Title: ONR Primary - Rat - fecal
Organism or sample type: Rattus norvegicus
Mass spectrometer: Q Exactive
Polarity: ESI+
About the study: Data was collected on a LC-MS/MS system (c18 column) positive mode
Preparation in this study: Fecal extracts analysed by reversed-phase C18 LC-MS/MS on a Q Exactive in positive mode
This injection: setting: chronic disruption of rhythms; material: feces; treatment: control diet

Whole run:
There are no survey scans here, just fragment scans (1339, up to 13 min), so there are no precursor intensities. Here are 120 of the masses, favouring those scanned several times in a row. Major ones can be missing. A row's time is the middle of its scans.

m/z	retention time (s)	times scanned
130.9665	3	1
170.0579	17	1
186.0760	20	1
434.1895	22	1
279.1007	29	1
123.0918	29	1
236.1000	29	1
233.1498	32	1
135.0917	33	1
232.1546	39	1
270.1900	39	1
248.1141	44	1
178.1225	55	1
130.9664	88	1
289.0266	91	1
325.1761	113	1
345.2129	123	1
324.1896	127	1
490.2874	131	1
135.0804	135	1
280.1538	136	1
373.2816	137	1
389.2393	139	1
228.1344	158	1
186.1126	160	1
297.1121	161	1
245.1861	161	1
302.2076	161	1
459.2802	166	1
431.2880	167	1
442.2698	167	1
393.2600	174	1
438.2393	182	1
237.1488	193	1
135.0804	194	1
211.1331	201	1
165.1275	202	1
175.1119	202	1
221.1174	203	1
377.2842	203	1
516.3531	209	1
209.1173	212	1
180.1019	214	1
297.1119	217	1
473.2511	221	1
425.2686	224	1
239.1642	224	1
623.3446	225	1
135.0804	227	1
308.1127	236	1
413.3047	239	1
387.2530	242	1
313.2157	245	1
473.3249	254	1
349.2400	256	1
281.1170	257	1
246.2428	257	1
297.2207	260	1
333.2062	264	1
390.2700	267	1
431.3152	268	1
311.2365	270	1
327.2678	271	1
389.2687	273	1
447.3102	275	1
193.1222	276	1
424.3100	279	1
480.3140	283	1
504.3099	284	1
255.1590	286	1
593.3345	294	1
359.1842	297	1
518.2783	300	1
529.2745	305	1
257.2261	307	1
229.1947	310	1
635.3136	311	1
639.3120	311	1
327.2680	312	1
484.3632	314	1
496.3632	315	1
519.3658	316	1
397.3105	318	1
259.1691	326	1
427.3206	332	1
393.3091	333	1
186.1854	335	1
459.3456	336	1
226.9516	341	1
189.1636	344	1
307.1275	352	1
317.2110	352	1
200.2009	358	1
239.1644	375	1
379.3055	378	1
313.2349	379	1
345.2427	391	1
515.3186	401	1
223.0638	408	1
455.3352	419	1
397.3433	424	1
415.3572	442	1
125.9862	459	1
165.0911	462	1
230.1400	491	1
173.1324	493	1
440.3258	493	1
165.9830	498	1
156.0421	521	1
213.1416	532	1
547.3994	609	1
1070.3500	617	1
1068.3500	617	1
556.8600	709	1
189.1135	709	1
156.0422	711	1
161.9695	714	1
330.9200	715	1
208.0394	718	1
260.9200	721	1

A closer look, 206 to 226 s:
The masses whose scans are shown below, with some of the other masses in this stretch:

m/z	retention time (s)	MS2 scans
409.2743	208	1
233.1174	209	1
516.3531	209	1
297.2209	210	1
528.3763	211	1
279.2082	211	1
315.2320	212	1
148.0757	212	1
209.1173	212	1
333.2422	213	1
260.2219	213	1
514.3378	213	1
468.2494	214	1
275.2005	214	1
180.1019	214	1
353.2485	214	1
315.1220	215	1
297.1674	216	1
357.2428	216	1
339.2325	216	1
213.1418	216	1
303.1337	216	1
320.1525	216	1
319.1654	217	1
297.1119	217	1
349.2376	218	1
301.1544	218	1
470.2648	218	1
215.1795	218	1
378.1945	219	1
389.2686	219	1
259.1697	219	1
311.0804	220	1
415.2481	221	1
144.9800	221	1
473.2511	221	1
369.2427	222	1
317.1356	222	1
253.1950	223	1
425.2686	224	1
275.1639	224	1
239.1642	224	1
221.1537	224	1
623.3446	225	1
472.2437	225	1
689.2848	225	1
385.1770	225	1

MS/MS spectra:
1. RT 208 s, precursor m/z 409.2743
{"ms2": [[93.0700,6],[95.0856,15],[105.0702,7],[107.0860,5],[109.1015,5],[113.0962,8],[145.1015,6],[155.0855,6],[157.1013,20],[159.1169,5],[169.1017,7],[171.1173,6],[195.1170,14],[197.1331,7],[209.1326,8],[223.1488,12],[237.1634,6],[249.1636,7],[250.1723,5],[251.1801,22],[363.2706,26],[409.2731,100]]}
Composition C27H37O3+; not identified further. Confidence 0.98.
Peaks:
- 93.0700 C7H9+
- 95.0856 C7H11+
- 105.0702 C8H9+
- 107.0860 C8H11+
- 109.1015 C8H13+
- 113.0962 C7H13O+
- 145.1015 C11H13+
- 155.0855 C12H11+
- 157.1013 C12H13+
- 159.1169 C12H15+
- 169.1017 C13H13+
- 171.1173 C13H15+
- 195.1170 C15H15+
- 197.1331 C15H17+
- 209.1326 C16H17+
- 223.1488 C17H19+
- 237.1634 C18H21+
- 249.1636 C19H21+
- 250.1723 C19H22+•
- 251.1801 C19H23+
- 409.2731 precursor

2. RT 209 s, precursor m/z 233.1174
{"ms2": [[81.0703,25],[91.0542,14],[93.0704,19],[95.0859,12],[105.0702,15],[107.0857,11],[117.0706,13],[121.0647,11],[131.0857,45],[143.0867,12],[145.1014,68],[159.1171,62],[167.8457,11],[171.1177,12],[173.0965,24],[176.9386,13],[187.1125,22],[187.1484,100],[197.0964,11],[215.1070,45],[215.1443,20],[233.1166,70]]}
Composition C14H17O3+; not identified further. Confidence 0.99.
Peaks:
- 81.0703 C6H9+
- 91.0542 C7H7+
- 93.0704 C7H9+
- 95.0859 C7H11+
- 105.0702 C8H9+
- 107.0857 C8H11+
- 117.0706 C9H9+
- 121.0647 C8H9O+
- 131.0857 C10H11+
- 143.0867 C11H11+ (loss of C3H6O3)
- 145.1014 C11H13+ (loss of C3H4O3)
- 159.1171 C12H15+ (loss of C2H2O3)
- 171.1177 C13H15+ (loss of CH2O3)
- 173.0965 C12H13O+ (loss of C2H4O2)
- 187.1125 C13H15O+ (loss of CH2O2)
- 197.0964 C14H13O+ (loss of 2 H2O)
- 215.1070 C14H15O2+ (loss of H2O)
- 233.1166 precursor

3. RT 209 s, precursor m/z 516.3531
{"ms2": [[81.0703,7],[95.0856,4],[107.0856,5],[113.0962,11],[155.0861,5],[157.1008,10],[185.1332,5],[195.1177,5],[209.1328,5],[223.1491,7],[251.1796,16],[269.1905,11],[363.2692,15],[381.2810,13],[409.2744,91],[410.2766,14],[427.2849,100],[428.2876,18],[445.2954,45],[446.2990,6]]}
C27H50NO8+; most likely C27H46O8 as [M+NH4]+. No structure assigned. Confidence 0.88.
Peaks:
- 81.0703 C6H9+
- 95.0856 C7H11+
- 107.0856 C8H11+
- 113.0962 C7H13O+
- 155.0861 C12H11+
- 157.1008 C12H13+
- 185.1332 C14H17+
- 195.1177 C15H15+
- 209.1328 C16H17+
- 223.1491 C17H19+
- 251.1796 C19H23+
- 269.1905 C19H25O+
- 381.2810 C26H37O2+
- 427.2849 C27H39O4+
- 445.2954 C27H41O5+

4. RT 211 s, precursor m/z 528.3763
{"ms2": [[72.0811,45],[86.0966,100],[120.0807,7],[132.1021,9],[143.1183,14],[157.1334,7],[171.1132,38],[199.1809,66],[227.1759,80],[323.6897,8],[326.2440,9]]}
C26H50N5O6+; most likely C26H49N5O6 as [M+H]+. No structure assigned. Confidence 0.99.
Peaks:
- 72.0811 C4H10N+
- 86.0966 C5H12N+
- 120.0807 C8H10N+
- 132.1021 C6H14NO2+
- 143.1183 C7H15N2O+
- 157.1334 C8H17N2O+
- 171.1132 C8H15N2O2+
- 199.1809 C11H23N2O+
- 227.1759 C12H23N2O2+
- 326.2440 C17H32N3O3+

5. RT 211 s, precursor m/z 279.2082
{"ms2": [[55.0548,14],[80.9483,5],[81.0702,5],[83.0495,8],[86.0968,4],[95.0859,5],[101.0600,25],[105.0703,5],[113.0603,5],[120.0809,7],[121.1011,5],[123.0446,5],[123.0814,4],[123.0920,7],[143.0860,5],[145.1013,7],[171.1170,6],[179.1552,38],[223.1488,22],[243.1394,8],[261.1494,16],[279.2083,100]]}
By mass alone: 171.1170 C13H15+, 145.1013 C11H13+, 143.0860 C11H11+, 123.0920 C7H11N2+, 123.0814 C8H11O+, 123.0446 C7H7O2+, 121.1011 C9H13+, 120.0809 C8H10N+, 113.0603 C6H9O2+, 105.0703 C8H9+, 101.0600 C5H9O2+, 95.0859 C7H11+, 86.0968 C5H12N+, 83.0495 C5H7O+, 81.0702 C6H9+, 55.0548 C4H7+. Formula: undetermined. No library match.

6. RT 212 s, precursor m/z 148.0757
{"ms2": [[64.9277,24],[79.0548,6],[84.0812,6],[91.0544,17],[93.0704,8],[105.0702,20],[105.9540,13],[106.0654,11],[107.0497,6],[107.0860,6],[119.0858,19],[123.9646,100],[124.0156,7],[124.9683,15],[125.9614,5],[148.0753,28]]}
Composition C9H10NO+; not identified further. Much of the strong signal is not assigned to this ion.

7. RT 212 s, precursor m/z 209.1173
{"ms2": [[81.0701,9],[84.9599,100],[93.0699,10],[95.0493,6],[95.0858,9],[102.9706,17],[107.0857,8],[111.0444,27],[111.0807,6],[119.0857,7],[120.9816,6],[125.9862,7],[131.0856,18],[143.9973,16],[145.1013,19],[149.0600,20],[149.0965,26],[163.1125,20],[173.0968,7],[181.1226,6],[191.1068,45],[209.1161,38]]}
Composition C12H17O3+; not identified further. Confidence 0.99.
Peaks:
- 81.0701 C6H9+
- 93.0699 C7H9+
- 95.0493 C6H7O+
- 95.0858 C7H11+
- 107.0857 C8H11+
- 111.0444 C6H7O2+ (loss of C6H10O)
- 111.0807 C7H11O+ (loss of C5H6O2)
- 119.0857 C9H11+ (loss of C3H6O3)
- 131.0856 C10H11+ (loss of C2H6O3)
- 145.1013 C11H13+ (loss of CH2O2 + H2O)
- 149.0600 C9H9O2+ (loss of C3H8O)
- 149.0965 C10H13O+ (loss of C2H4O2)
- 163.1125 C11H15O+ (loss of CH2O2)
- 173.0968 C12H13O+ (loss of 2 H2O)
- 181.1226 C11H17O2+ (loss of CO)
- 191.1068 C12H15O2+ (loss of H2O)
- 209.1161 precursor

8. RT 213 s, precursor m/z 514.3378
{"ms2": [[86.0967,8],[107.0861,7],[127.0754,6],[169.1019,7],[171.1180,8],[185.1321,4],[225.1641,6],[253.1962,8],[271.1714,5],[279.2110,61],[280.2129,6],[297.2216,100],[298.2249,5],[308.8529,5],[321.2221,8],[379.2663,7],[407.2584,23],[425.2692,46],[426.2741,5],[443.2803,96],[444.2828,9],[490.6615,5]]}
C27H48NO8+; most likely C27H44O8 as [M+NH4]+. No structure assigned. Confidence 0.75.
Peaks:
- 107.0861 C8H11+
- 127.0754 C7H11O2+
- 169.1019 C13H13+
- 171.1180 C13H15+
- 185.1321 C14H17+
- 225.1641 C17H21+
- 253.1962 C19H25+
- 279.2110 C21H27+
- 425.2692 C27H37O4+
- 443.2803 C27H39O5+

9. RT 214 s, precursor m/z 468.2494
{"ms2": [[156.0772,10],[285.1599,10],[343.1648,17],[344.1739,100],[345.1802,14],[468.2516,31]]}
Tentative composition C26H34N3O5+. Possibly formed in the source. Confidence 0.74.
Peaks:
- 156.0772 C6H10N3O2+
- 285.1599 C17H21N2O2+
- 343.1648 C19H23N2O4+
- 344.1739 C19H24N2O4+•
- 468.2516 precursor

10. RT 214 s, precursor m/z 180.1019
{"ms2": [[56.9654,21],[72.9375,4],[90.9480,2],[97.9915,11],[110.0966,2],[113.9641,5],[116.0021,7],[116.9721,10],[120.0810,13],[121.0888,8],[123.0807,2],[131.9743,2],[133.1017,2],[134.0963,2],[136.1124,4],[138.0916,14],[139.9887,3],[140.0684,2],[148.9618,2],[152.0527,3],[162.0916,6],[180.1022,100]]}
Composition C10H14NO2+; not identified further. This scan alone may not settle the call.

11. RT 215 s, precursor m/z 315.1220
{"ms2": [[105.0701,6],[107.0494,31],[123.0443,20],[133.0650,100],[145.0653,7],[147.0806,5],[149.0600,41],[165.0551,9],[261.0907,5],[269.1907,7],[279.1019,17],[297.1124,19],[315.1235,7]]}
C18H19O5+; most likely C18H18O5 as [M+H]+. No structure assigned. Confidence 0.97.
Chance of each structure for C18H18O5 [M+H]+:
- 5-Hydroxyenterolactone, O=C1OCC(Cc2cccc(O)c2)C1Cc1cc(O)cc(O)c1 0.26
- 4'-Hydroxyenterolactone, O=C1OCC(Cc2ccc(O)c(O)c2)C1Cc1cccc(O)c1 0.10
- 4-Hydroxyenterolactone, O=C1OCC(Cc2cccc(O)c2)C1Cc1ccc(O)c(O)c1 0.08
- 6'-Hydroxyenterolactone, O=C1OCC(Cc2cc(O)ccc2O)C1Cc1cccc(O)c1 0.04
- 6-Hydroxyenterolactone, O=C1OCC(Cc2cccc(O)c2)C1Cc1cc(O)ccc1O 0.04
- not listed 0.48
Peaks:
- 105.0701 C8H9+
- 107.0494 C7H7O+
- 123.0443 C7H7O2+
- 133.0650 C9H9O+
- 145.0653 C10H9O+
- 147.0806 C10H11O+
- 149.0600 C9H9O2+
- 165.0551 C9H9O3+
- 261.0907 C18H13O2+ (loss of 3 H2O)
- 279.1019 C18H15O3+ (loss of 2 H2O)
- 297.1124 C18H17O4+ (loss of H2O)
- 315.1235 precursor

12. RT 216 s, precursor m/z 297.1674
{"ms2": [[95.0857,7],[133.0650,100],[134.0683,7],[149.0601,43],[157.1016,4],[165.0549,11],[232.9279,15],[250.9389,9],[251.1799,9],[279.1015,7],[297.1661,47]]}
Likely inorganic or metal-containing ion. This scan alone may not settle the call. Confidence 0.78.

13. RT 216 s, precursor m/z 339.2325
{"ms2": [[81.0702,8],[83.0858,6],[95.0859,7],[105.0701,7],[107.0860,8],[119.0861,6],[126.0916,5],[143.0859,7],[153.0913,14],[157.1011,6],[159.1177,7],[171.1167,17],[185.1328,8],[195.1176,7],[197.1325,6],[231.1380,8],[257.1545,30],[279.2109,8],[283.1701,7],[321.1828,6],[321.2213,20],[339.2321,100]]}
Tentative composition C23H31O2+. This scan alone may not settle the call. Confidence 0.83.
Peaks:
- 81.0702 C6H9+
- 83.0858 C6H11+
- 95.0859 C7H11+
- 105.0701 C8H9+
- 107.0860 C8H11+
- 119.0861 C9H11+
- 143.0859 C11H11+
- 153.0913 C9H13O2+
- 157.1011 C12H13+
- 159.1177 C12H15+
- 171.1167 C13H15+
- 185.1328 C14H17+
- 195.1176 C15H15+
- 197.1325 C15H17+
- 231.1380 C15H19O2+
- 257.1545 C17H21O2+ (loss of C6H10)
- 279.2109 C21H27+ (loss of C2H4O2)
- 283.1701 C19H23O2+ (loss of C4H8)
- 321.2213 C23H29O+ (loss of H2O)
- 339.2321 precursor

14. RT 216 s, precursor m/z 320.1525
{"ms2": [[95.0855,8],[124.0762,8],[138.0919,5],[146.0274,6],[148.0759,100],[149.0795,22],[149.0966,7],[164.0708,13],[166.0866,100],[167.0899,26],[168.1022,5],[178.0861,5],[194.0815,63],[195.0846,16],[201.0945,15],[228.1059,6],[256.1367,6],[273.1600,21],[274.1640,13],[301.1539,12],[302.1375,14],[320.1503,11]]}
By mass alone: 149.0966 C10H13O+, 124.0762 C7H10NO+, 95.0855 C7H11+. Formula: undetermined. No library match.

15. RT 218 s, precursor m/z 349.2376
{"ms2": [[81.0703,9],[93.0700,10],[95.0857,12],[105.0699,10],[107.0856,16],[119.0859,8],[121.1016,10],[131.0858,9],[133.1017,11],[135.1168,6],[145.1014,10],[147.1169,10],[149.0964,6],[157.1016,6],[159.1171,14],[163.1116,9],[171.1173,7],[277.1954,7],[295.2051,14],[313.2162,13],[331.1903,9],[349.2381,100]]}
[M+H]+ of C21H32O4; probably Alfadolone, CC12CC(=O)C3C(CCC4CC(O)CCC43C)C1CCC2C(=O)CO or a near isomer. Confidence 0.88.
Chance of each structure for C21H32O4 [M+H]+:
- Alfadolone, CC12CC(=O)C3C(CCC4CC(O)CCC43C)C1CCC2C(=O)CO 0.45
- CC(=O)C1CCC2C3CCC4CC(O)C(O)CC4(C)C3C(=O)CC12C 0.13
- CC(=O)C1(O)CCC2C3CCC4CC(O)CCC4(C)C3C(=O)CC21C 0.09
- CC1(O)CCC2C(C1)C(=O)CC1C2CCC2(C)C(C(=O)CO)CCC12 0.06
- CC12CCC(O)CC1CCC1C2C(=O)CC2(C)C1CCC(=O)C2(C)O 0.06
- not listed 0.21
Peaks:
- 81.0703 C6H9+
- 93.0700 C7H9+
- 95.0857 C7H11+
- 105.0699 C8H9+
- 107.0856 C8H11+
- 119.0859 C9H11+
- 121.1016 C9H13+
- 131.0858 C10H11+
- 133.1017 C10H13+
- 135.1168 C10H15+
- 145.1014 C11H13+
- 147.1169 C11H15+
- 149.0964 C10H13O+
- 157.1016 C12H13+
- 159.1171 C12H15+
- 163.1116 C11H15O+
- 171.1173 C13H15+
- 277.1954 C21H25+
- 295.2051 C21H27O+ (loss of 3 H2O)
- 313.2162 C21H29O2+ (loss of 2 H2O)
- 349.2381 precursor

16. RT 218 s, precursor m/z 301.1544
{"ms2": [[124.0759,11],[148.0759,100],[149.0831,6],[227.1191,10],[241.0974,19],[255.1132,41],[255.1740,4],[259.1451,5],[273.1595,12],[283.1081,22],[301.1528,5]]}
Tentative composition C17H21N2O3+. This scan alone may not settle the call. Confidence 0.89.
Peaks:
- 124.0759 C7H10NO+
- 148.0759 C9H10NO+
- 227.1191 C14H15N2O+ (loss of C3H6O2)
- 241.0974 C14H13N2O2+ (loss of C3H8O)
- 255.1132 C15H15N2O2+ (loss of C2H6O)
- 259.1451 C15H19N2O2+ (loss of C2H2O)
- 273.1595 C16H21N2O2+ (loss of CO)
- 301.1528 precursor

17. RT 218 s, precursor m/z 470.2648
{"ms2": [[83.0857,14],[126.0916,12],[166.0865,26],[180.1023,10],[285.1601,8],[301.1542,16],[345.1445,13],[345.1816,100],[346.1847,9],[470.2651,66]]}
Tentative composition C26H36N3O5+. Possibly formed in the source. Confidence 0.88.
Peaks:
- 83.0857 C6H11+
- 126.0916 C7H12NO+
- 166.0865 C9H12NO2+
- 180.1023 C10H14NO2+
- 285.1601 C17H21N2O2+
- 301.1542 C17H21N2O3+
- 345.1445 C18H21N2O5+
- 345.1816 C19H25N2O4+
- 470.2651 precursor

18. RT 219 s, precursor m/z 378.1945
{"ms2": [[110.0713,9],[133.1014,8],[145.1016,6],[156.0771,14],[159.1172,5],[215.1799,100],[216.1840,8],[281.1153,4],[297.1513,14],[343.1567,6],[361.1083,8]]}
By mass alone: 156.0771 C6H10N3O2+, 145.1016 C11H13+, 133.1014 C10H13+, 110.0713 C5H8N3+. Candidate ion formulas, none certain: C20H29ClN3O2+ 0.16. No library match.

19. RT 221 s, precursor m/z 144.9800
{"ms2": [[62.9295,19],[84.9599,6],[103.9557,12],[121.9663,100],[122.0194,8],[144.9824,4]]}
Likely inorganic or metal-containing ion. Confidence 0.80.

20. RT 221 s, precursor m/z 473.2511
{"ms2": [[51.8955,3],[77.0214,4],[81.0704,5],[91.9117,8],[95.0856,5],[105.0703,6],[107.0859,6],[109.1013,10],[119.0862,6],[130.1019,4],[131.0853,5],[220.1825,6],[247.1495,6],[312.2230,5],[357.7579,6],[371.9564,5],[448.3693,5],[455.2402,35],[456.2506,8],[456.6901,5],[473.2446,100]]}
Mass differences fit H2O to 455.2402. Candidate ion formulas, none certain: C25H38NaO7+ 0.63; C22H42KO8+ 0.14. If right, neutral C25H38O7, [M+Na]+. Assuming C25H38NaO7+: peaks explained: 455.2402 C25H36NaO6+, 247.1495 C19H19+, 131.0853 C10H11+, 119.0862 C9H11+, 109.1013 C8H13+, 107.0859 C8H11+, 105.0703 C8H9+, 95.0856 C7H11+, 81.0704 C6H9+. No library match.

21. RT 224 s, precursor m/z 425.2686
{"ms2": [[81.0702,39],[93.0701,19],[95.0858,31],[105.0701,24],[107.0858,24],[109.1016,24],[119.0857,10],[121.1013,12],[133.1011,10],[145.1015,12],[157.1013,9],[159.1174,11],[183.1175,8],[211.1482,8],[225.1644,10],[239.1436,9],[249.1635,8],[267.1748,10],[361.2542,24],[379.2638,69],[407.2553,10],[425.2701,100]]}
Composition C27H37O4+; not identified further. Confidence 0.99.
Peaks:
- 81.0702 C6H9+
- 93.0701 C7H9+
- 95.0858 C7H11+
- 105.0701 C8H9+
- 107.0858 C8H11+
- 109.1016 C8H13+
- 119.0857 C9H11+
- 121.1013 C9H13+
- 133.1011 C10H13+
- 145.1015 C11H13+
- 157.1013 C12H13+
- 159.1174 C12H15+
- 183.1175 C14H15+
- 211.1482 C16H19+
- 225.1644 C17H21+
- 239.1436 C17H19O+
- 249.1635 C19H21+
- 267.1748 C19H23O+
- 361.2542 C26H33O+ (loss of CH2O2 + H2O)
- 379.2638 C26H35O2+ (loss of CH2O2)
- 425.2701 precursor

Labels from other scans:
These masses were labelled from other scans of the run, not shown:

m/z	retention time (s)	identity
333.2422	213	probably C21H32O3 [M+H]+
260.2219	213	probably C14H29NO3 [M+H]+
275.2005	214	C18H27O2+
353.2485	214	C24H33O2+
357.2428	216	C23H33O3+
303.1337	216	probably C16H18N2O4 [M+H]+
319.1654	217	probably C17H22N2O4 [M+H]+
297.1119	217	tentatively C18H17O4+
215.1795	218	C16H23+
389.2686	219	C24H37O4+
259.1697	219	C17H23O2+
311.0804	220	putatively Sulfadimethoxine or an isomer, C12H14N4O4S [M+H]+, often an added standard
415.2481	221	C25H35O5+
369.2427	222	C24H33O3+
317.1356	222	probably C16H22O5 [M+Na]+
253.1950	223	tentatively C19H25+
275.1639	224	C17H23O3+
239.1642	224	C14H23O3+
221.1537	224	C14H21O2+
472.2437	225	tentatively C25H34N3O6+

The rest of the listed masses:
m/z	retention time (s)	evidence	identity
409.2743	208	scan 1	C27H37O3+
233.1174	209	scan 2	C14H17O3+
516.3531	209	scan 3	probably C27H46O8 [M+NH4]+
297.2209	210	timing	probably [M+H-2H2O]+ of the molecule that gives 333.2422 (C21H32O3)
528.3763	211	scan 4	probably C26H49N5O6 [M+H]+
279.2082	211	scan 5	unassigned
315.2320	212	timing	probably [M+H-H2O]+ of the molecule that gives 333.2422 (C21H32O3)
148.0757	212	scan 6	probably C9H10NO+ (the spectrum may be mixed)
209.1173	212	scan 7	C12H17O3+
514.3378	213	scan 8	probably C27H44O8 [M+NH4]+
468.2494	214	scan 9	tentatively C26H34N3O5+
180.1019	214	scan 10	probably C10H14NO2+
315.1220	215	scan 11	probably C18H18O5 [M+H]+
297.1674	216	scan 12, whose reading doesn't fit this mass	unassigned
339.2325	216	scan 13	tentatively C23H31O2+
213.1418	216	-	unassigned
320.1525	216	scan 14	unassigned
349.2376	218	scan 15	likely Alfadolone or an isomer, C21H32O4 [M+H]+
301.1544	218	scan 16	tentatively C17H21N2O3+
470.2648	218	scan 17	tentatively C26H36N3O5+
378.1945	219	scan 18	unassigned
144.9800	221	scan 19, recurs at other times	probably an inorganic or metal-containing ion (perhaps background, or a peak's tail)
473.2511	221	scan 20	unassigned
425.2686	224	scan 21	C27H37O4+
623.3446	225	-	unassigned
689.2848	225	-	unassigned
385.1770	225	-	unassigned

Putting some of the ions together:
- At 213 s, 3 masses probably come from one molecule, C21H32O3: 333.2422 [M+H]+, 315.2320 [M+H-H2O]+ and 297.2209 [M+H-2H2O]+.